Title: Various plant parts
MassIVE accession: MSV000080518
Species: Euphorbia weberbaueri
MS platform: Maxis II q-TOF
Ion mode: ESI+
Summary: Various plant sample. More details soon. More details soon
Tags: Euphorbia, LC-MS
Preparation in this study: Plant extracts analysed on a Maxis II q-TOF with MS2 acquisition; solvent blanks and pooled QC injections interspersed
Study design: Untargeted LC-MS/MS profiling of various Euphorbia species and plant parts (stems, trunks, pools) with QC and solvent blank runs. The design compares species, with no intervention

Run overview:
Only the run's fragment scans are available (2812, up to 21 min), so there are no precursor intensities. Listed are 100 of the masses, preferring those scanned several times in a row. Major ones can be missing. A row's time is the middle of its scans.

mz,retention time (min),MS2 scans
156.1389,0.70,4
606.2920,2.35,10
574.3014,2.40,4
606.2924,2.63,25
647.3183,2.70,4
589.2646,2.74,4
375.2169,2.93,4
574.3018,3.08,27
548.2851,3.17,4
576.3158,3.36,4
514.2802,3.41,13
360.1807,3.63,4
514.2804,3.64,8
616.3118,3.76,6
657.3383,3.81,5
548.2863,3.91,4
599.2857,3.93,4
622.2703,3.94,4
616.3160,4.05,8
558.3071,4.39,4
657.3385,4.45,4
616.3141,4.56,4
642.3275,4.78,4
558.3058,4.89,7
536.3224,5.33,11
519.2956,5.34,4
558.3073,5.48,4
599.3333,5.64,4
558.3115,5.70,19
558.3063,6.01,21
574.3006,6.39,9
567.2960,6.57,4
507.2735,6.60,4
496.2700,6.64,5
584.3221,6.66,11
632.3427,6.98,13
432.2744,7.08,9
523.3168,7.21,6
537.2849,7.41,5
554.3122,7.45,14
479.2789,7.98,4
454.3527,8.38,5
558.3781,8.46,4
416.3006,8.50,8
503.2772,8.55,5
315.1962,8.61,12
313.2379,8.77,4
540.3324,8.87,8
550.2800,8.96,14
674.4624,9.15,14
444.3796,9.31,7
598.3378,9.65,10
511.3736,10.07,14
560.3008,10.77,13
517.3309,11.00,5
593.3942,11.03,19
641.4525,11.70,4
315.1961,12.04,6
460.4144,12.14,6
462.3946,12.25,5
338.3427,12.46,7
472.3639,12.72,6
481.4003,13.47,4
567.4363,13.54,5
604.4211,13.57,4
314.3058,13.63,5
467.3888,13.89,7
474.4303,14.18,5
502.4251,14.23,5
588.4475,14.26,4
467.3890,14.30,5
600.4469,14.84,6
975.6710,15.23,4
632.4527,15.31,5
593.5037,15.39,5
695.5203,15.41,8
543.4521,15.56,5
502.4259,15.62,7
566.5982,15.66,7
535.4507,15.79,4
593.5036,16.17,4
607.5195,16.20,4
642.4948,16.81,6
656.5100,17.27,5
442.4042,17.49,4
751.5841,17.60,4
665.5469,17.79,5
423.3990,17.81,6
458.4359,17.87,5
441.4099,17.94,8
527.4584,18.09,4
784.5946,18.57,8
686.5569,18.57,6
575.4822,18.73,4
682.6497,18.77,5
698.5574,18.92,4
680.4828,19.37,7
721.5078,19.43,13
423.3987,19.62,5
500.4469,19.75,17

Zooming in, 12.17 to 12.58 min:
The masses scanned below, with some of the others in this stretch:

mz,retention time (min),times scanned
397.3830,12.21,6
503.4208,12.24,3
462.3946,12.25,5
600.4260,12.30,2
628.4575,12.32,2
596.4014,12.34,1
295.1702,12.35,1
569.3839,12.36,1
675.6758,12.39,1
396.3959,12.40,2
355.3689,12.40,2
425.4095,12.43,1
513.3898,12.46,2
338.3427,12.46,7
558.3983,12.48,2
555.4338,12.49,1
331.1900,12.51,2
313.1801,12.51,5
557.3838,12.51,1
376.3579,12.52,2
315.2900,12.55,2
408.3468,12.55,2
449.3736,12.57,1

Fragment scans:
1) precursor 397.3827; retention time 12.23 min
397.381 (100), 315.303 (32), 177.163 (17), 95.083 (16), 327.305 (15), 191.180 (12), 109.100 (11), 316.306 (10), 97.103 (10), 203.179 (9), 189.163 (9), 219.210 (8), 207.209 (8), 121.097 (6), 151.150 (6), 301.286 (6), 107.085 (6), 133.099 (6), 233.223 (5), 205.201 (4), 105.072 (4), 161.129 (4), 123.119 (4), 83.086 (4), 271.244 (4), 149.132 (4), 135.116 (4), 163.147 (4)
The ion is C29H49+.
Peak formulas, by exact mass: 397.381 C29H49+ precursor | 327.305 C24H39+ loss of C5H10 | 315.303 C23H39+ loss of C6H10 | 301.286 C22H37+ loss of C7H12 | 271.244 C20H31+ loss of C9H18 | 219.210 C16H27+ loss of C13H22 | 207.209 C15H27+ loss of C14H22 | 203.179 C15H23+ loss of C14H26 | 191.180 C14H23+ | 189.163 C14H21+ | 177.163 C13H21+ | 163.147 C12H19+ | 151.150 C11H19+ | 149.132 C11H17+ | 135.116 C10H15+ | 133.099 C10H13+ | 109.100 C8H13+ | 107.085 C8H11+ | 83.086 C6H11+

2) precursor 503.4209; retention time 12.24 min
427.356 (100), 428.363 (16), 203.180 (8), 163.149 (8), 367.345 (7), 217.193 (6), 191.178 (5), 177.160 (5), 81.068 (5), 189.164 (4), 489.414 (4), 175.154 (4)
By mass alone: 163.149 C12H19+. Formula candidates: C31H55N2O3+, score 0.42.

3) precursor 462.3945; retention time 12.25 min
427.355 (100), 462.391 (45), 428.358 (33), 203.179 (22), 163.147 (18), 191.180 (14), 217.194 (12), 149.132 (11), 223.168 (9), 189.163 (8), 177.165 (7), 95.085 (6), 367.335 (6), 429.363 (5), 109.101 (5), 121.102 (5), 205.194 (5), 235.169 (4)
Likely formula C29H48O3 ([M+NH4]+, ion C29H52NO3+). A better scan would help confirm this.
Peak formulas, by exact mass: 462.391 C29H52NO3+ precursor | 427.355 C29H47O2+ loss of H2O + NH3 | 367.335 C27H43+ | 235.169 C15H23O2+ | 223.168 C14H23O2+ | 217.194 C16H25+ | 205.194 C15H25+ | 203.179 C15H23+ | 191.180 C14H23+ | 189.163 C14H21+ | 177.165 C13H21+ | 163.147 C12H19+ | 149.132 C11H17+ | 121.102 C9H13+ | 109.101 C8H13+ | 95.085 C7H11+

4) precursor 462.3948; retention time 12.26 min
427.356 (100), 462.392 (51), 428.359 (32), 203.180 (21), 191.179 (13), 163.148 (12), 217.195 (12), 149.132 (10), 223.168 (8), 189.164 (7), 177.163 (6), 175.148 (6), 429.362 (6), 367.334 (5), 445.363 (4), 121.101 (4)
Likely formula C29H48O3 ([M+NH4]+, ion C29H52NO3+).
Peak formulas, by exact mass: 462.392 C29H52NO3+ precursor | 445.363 C29H49O3+ loss of NH3 | 427.356 C29H47O2+ loss of H2O + NH3 | 367.334 C27H43+ | 223.168 C14H23O2+ | 217.195 C16H25+ | 203.180 C15H23+ | 191.179 C14H23+ | 189.164 C14H21+ | 177.163 C13H21+ | 175.148 C13H19+ | 163.148 C12H19+ | 149.132 C11H17+ | 121.101 C9H13+

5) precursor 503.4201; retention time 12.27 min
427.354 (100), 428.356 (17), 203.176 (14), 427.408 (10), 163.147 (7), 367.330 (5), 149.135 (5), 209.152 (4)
Formula candidates: C31H55N2O3+, score 0.51. Top candidate: [M+H]+ of C31H54N2O3. Under C31H55N2O3+: assigned ions: 427.408 C29H51N2+, 427.354 C29H47O2+, 367.330 C22H43N2O2+, 209.152 C13H21O2+, 203.176 C10H23N2O2+, 163.147 C12H19+.

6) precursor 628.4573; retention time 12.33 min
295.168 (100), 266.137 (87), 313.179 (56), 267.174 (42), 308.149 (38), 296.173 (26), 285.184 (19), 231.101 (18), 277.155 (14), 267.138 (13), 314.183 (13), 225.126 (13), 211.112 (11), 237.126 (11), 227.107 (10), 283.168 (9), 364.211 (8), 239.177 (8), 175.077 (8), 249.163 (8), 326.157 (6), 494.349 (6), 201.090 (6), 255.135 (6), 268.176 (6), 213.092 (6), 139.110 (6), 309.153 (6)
Formula candidates: C38H62NO6+, score 0.48.

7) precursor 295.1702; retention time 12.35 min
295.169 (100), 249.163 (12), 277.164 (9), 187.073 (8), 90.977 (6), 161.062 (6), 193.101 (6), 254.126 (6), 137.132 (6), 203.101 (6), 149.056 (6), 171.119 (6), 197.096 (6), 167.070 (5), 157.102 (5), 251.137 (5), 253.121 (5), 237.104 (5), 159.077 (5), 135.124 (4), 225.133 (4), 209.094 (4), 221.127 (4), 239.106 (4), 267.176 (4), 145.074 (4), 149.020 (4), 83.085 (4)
Best ion formula, uncertain: C20H23O2+.

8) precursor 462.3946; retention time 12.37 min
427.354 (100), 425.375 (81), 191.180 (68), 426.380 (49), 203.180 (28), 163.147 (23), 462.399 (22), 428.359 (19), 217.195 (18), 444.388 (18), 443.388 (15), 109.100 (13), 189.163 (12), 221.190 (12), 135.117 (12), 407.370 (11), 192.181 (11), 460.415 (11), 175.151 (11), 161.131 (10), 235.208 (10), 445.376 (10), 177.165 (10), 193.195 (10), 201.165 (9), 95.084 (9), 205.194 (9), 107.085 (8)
Likely formula C29H48O3 ([M+NH4]+, ion C29H52NO3+).
Peak formulas, by exact mass: 462.399 C29H52NO3+ precursor | 444.388 C29H50NO2+ loss of H2O | 427.354 C29H47O2+ loss of H2O + NH3 | 221.190 C15H25O+ | 217.195 C16H25+ | 205.194 C15H25+ | 203.180 C15H23+ | 201.165 C15H21+ | 193.195 C14H25+ | 191.180 C14H23+ | 189.163 C14H21+ | 177.165 C13H21+ | 163.147 C12H19+ | 161.131 C12H17+ | 135.117 C10H15+ | 109.100 C8H13+ | 107.085 C8H11+ | 95.084 C7H11+

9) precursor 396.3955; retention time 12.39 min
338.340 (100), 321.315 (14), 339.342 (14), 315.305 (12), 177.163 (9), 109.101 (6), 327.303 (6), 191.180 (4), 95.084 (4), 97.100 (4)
Best ion formula, uncertain: C24H50N3O+. Another ion of the same compound would help confirm this.
Peak formulas, by exact mass: 338.340 C22H44NO+ loss of C2H6N2 | 321.315 C22H41O+ loss of C2H9N3 | 191.180 C14H23+ | 177.163 C13H21+ | 109.101 C8H13+ | 97.100 C7H13+ | 95.084 C7H11+

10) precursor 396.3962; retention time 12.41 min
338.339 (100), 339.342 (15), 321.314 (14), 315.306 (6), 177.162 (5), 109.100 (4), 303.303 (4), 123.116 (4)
Best ion formula, uncertain: C24H50N3O+. Another ion of the same compound would help confirm this.
Peak formulas, by exact mass: 338.339 C22H44NO+ loss of C2H6N2 | 321.314 C22H41O+ loss of C2H9N3 | 303.303 C22H39+ | 177.162 C13H21+ | 123.116 C9H15+ | 109.100 C8H13+

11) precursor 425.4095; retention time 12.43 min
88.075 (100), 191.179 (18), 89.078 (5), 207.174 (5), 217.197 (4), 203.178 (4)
Formula candidates: C26H53N2O2+, score 0.62. Top candidate: [M+H]+ of C26H52N2O2. Under C26H53N2O2+: assigned product ions: 207.174 C14H23O+, 203.178 C15H23+, 191.179 C14H23+, 88.075 C4H10NO+.

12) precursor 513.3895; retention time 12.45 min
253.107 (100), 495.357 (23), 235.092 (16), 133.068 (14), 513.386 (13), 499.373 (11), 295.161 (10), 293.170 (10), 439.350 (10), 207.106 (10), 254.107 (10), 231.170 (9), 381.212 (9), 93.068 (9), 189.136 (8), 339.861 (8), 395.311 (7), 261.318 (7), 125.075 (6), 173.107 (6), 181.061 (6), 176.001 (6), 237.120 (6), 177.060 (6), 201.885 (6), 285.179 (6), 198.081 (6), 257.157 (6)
Formula candidates: C28H53N2O6+, score 0.15.

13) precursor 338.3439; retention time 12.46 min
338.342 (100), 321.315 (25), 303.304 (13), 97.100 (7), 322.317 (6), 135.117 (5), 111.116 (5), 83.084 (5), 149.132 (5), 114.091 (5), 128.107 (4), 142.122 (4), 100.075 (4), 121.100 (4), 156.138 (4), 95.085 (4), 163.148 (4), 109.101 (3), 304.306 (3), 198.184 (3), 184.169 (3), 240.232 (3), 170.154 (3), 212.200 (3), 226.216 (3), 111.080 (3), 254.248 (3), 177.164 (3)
The ion is C22H44NO+. Class: Fatty Acyls.
Peak formulas, by exact mass: 338.342 C22H44NO+ precursor | 321.315 C22H41O+ loss of NH3 | 303.304 C22H39+ loss of H2O + NH3 | 254.248 C16H32NO+ loss of C6H12 | 240.232 C15H30NO+ loss of C7H14 | 226.216 C14H28NO+ loss of C8H16 | 212.200 C13H26NO+ loss of C9H18 | 198.184 C12H24NO+ loss of C10H20 | 184.169 C11H22NO+ loss of C11H22 | 177.164 C13H21+ | 170.154 C10H20NO+ loss of C12H24 | 163.148 C12H19+ | 156.138 C9H18NO+ loss of C13H26 | 149.132 C11H17+ | 142.122 C8H16NO+ loss of C14H28 | 135.117 C10H15+ | 128.107 C7H14NO+ | 121.100 C9H13+ | 114.091 C6H12NO+ | 111.116 C8H15+ | 111.080 C7H11O+ | 109.101 C8H13+ | 100.075 C5H10NO+ | 97.100 C7H13+ | 95.085 C7H11+ | 83.084 C6H11+

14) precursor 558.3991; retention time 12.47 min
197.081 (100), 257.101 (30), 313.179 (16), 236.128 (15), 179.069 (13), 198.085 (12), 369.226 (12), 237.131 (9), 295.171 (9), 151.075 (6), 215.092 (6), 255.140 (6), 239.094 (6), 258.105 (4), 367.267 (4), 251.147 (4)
Likely formula C30H52O8 ([M+NH4]+, ion C30H56NO8+).
Peak formulas, by exact mass: 369.226 C20H33O6+ loss of C10H23NO2 | 367.267 C18H39O7+ loss of C12H17NO | 257.101 C12H17O6+ | 251.147 C11H23O6+ | 237.131 C10H21O6+ | 236.128 C13H18NO3+ | 215.092 C10H15O5+ | 197.081 C10H13O4+ | 179.069 C10H11O3+ | 151.075 C9H11O2+

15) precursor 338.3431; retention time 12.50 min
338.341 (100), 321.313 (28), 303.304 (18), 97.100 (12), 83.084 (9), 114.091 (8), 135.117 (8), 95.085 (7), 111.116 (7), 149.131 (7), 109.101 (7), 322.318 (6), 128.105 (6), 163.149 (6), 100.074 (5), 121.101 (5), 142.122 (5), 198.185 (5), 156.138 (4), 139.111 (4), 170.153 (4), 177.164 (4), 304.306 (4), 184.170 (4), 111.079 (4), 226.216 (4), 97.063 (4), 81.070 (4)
Likely formula C22H43NO ([M+H]+, ion C22H44NO+). Class: Fatty Acyls.
Peak formulas, by exact mass: 338.341 C22H44NO+ precursor | 321.313 C22H41O+ loss of NH3 | 303.304 C22H39+ loss of H2O + NH3 | 226.216 C14H28NO+ loss of C8H16 | 198.185 C12H24NO+ loss of C10H20 | 184.170 C11H22NO+ loss of C11H22 | 177.164 C13H21+ | 170.153 C10H20NO+ loss of C12H24 | 163.149 C12H19+ | 156.138 C9H18NO+ loss of C13H26 | 149.131 C11H17+ | 142.122 C8H16NO+ loss of C14H28 | 139.111 C9H15O+ loss of C13H29N | 135.117 C10H15+ | 128.105 C7H14NO+ | 121.101 C9H13+ | 114.091 C6H12NO+ | 111.116 C8H15+ | 111.079 C7H11O+ | 109.101 C8H13+ | 100.074 C5H10NO+ | 97.100 C7H13+ | 97.063 C6H9O+ | 95.085 C7H11+ | 83.084 C6H11+ | 81.070 C6H9+

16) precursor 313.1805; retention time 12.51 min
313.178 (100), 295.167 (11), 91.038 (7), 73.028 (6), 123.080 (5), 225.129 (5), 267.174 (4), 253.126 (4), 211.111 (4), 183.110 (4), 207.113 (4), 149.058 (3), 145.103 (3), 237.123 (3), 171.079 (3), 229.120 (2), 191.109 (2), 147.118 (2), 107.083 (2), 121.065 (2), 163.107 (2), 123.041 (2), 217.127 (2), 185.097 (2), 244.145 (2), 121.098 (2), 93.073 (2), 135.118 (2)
Likely formula C20H24O3 ([M+H]+, ion C20H25O3+).
Peak formulas, by exact mass: 313.178 C20H25O3+ precursor | 295.167 C20H23O2+ loss of H2O | 267.174 C19H23O+ loss of CH2O2 | 229.120 C15H17O2+ loss of C5H8O | 225.129 C16H17O+ loss of C4H8O2 | 211.111 C15H15O+ loss of C5H10O2 | 185.097 C13H13O+ loss of C7H12O2 | 171.079 C12H11O+ loss of C8H14O2 | 149.058 C9H9O2+ loss of C11H16O | 147.118 C11H15+ loss of C9H10O3 | 135.118 C10H15+ loss of C10H10O3 | 123.080 C8H11O+ loss of C12H14O2 | 121.065 C8H9O+ loss of C12H16O2 | 91.038 C3H7O3+ | 73.028 C3H5O2+

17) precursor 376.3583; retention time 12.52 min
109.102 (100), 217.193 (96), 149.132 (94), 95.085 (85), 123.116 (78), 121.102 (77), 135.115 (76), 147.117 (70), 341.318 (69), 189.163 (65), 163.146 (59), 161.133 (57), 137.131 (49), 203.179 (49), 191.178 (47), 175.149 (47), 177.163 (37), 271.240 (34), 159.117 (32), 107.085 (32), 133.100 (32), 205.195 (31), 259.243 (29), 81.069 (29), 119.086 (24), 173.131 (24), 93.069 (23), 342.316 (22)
The ion is C25H46NO+. Class: Prenol lipids.
Peak formulas, by exact mass: 342.316 C24H40N+ | 341.318 C25H41+ loss of H2O + NH3 | 259.243 C19H31+ loss of C6H15NO | 217.193 C16H25+ loss of C9H21NO | 205.195 C15H25+ loss of C10H21NO | 203.179 C15H23+ loss of C10H23NO | 191.178 C14H23+ loss of C11H23NO | 189.163 C14H21+ loss of C11H25NO | 177.163 C13H21+ loss of C12H25NO | 175.149 C13H19+ | 173.131 C13H17+ | 163.146 C12H19+ | 161.133 C12H17+ | 159.117 C12H15+ | 149.132 C11H17+ | 147.117 C11H15+ | 137.131 C10H17+ | 135.115 C10H15+ | 133.100 C10H13+ | 123.116 C9H15+ | 121.102 C9H13+ | 119.086 C9H11+ | 109.102 C8H13+ | 107.085 C8H11+ | 95.085 C7H11+ | 93.069 C7H9+ | 81.069 C6H9+

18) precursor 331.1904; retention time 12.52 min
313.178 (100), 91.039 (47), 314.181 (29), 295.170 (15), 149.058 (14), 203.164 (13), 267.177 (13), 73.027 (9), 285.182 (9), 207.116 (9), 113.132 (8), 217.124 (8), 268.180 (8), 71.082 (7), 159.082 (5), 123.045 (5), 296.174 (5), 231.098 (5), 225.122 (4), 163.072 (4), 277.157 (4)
The ion is C20H27O4+.
Peak formulas, by exact mass: 313.178 C20H25O3+ loss of H2O | 295.170 C20H23O2+ loss of 2 H2O | 285.182 C19H25O2+ loss of CH2O2 | 277.157 C20H21O+ loss of 3 H2O | 267.177 C19H23O+ loss of CH2O2 + H2O | 231.098 C14H15O3+ loss of C6H12O | 217.124 C14H17O2+ loss of C6H10O2 | 159.082 C11H11O+ loss of C9H16O3 | 149.058 C9H9O2+ loss of C11H18O2 | 123.045 C7H7O2+ | 113.132 C8H17+ | 91.039 C3H7O3+ | 73.027 C3H5O2+

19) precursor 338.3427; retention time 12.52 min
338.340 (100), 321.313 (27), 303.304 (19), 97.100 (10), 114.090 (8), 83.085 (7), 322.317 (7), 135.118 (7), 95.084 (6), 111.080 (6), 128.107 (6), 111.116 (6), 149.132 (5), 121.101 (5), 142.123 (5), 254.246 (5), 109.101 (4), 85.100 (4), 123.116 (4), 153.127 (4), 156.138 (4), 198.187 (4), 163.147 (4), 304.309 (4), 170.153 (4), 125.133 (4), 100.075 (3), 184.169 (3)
Likely formula C22H43NO ([M+H]+, ion C22H44NO+).
Peak formulas, by exact mass: 338.340 C22H44NO+ precursor | 321.313 C22H41O+ loss of NH3 | 303.304 C22H39+ loss of H2O + NH3 | 254.246 C16H32NO+ loss of C6H12 | 198.187 C12H24NO+ loss of C10H20 | 184.169 C11H22NO+ loss of C11H22 | 170.153 C10H20NO+ loss of C12H24 | 163.147 C12H19+ | 156.138 C9H18NO+ loss of C13H26 | 153.127 C10H17O+ loss of C12H27N | 149.132 C11H17+ | 142.123 C8H16NO+ loss of C14H28 | 135.118 C10H15+ | 128.107 C7H14NO+ | 125.133 C9H17+ | 123.116 C9H15+ | 121.101 C9H13+ | 114.090 C6H12NO+ | 111.116 C8H15+ | 111.080 C7H11O+ | 109.101 C8H13+ | 100.075 C5H10NO+ | 97.100 C7H13+ | 95.084 C7H11+ | 85.100 C6H13+ | 83.085 C6H11+

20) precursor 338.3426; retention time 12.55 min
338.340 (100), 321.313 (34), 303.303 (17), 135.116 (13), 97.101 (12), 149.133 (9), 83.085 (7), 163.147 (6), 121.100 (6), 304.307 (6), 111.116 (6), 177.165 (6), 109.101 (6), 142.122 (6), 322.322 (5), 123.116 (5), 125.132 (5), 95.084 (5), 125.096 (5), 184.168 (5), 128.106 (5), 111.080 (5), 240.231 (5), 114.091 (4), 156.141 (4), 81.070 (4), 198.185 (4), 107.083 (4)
Likely formula C22H43NO ([M+H]+, ion C22H44NO+). Class: Fatty Acyls.
Peak formulas, by exact mass: 338.340 C22H44NO+ precursor | 321.313 C22H41O+ loss of NH3 | 303.303 C22H39+ loss of H2O + NH3 | 240.231 C15H30NO+ loss of C7H14 | 198.185 C12H24NO+ loss of C10H20 | 184.168 C11H22NO+ loss of C11H22 | 177.165 C13H21+ | 163.147 C12H19+ | 149.133 C11H17+ | 142.122 C8H16NO+ loss of C14H28 | 135.116 C10H15+ | 128.106 C7H14NO+ | 125.132 C9H17+ | 125.096 C8H13O+ | 123.116 C9H15+ | 121.100 C9H13+ | 114.091 C6H12NO+ | 111.116 C8H15+ | 111.080 C7H11O+ | 109.101 C8H13+ | 97.101 C7H13+ | 95.084 C7H11+ | 83.085 C6H11+ | 81.070 C6H9+

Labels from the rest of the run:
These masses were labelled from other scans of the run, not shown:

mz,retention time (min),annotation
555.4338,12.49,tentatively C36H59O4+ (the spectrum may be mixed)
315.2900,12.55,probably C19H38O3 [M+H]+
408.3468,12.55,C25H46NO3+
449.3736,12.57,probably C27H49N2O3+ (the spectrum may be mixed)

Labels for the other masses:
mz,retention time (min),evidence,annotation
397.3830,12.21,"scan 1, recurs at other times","C29H49+ (perhaps background, or a peak's tail)"
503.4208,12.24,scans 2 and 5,not assigned
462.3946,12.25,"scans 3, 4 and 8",probably C29H48O3 [M+NH4]+
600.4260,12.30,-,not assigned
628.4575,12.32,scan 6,not assigned
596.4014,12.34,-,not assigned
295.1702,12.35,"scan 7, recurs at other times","tentatively C20H23O2+ (perhaps background, or a peak's tail)"
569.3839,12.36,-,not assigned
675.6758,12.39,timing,probably [2M+H]+ of the molecule that gives 338.3427 (C22H43NO)
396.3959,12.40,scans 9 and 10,tentatively C24H50N3O+
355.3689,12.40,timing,probably [M+NH4]+ of the molecule that gives 338.3427 (C22H43NO)
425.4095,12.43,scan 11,not assigned
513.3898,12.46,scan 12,not assigned
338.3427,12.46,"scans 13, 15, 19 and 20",probably C22H43NO [M+H]+
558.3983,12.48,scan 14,probably C30H52O8 [M+NH4]+
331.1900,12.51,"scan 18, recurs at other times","C20H27O4+ (perhaps background, or a peak's tail)"
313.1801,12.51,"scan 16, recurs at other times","probably C20H24O3 [M+H]+ (perhaps background, or a peak's tail)"
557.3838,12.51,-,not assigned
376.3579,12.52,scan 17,C25H46NO+

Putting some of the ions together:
- At 12.46 min, 3 masses probably come from one molecule, C22H43NO: 338.3427 [M+H]+, 355.3689 [M+NH4]+ and 675.6758 [2M+H]+.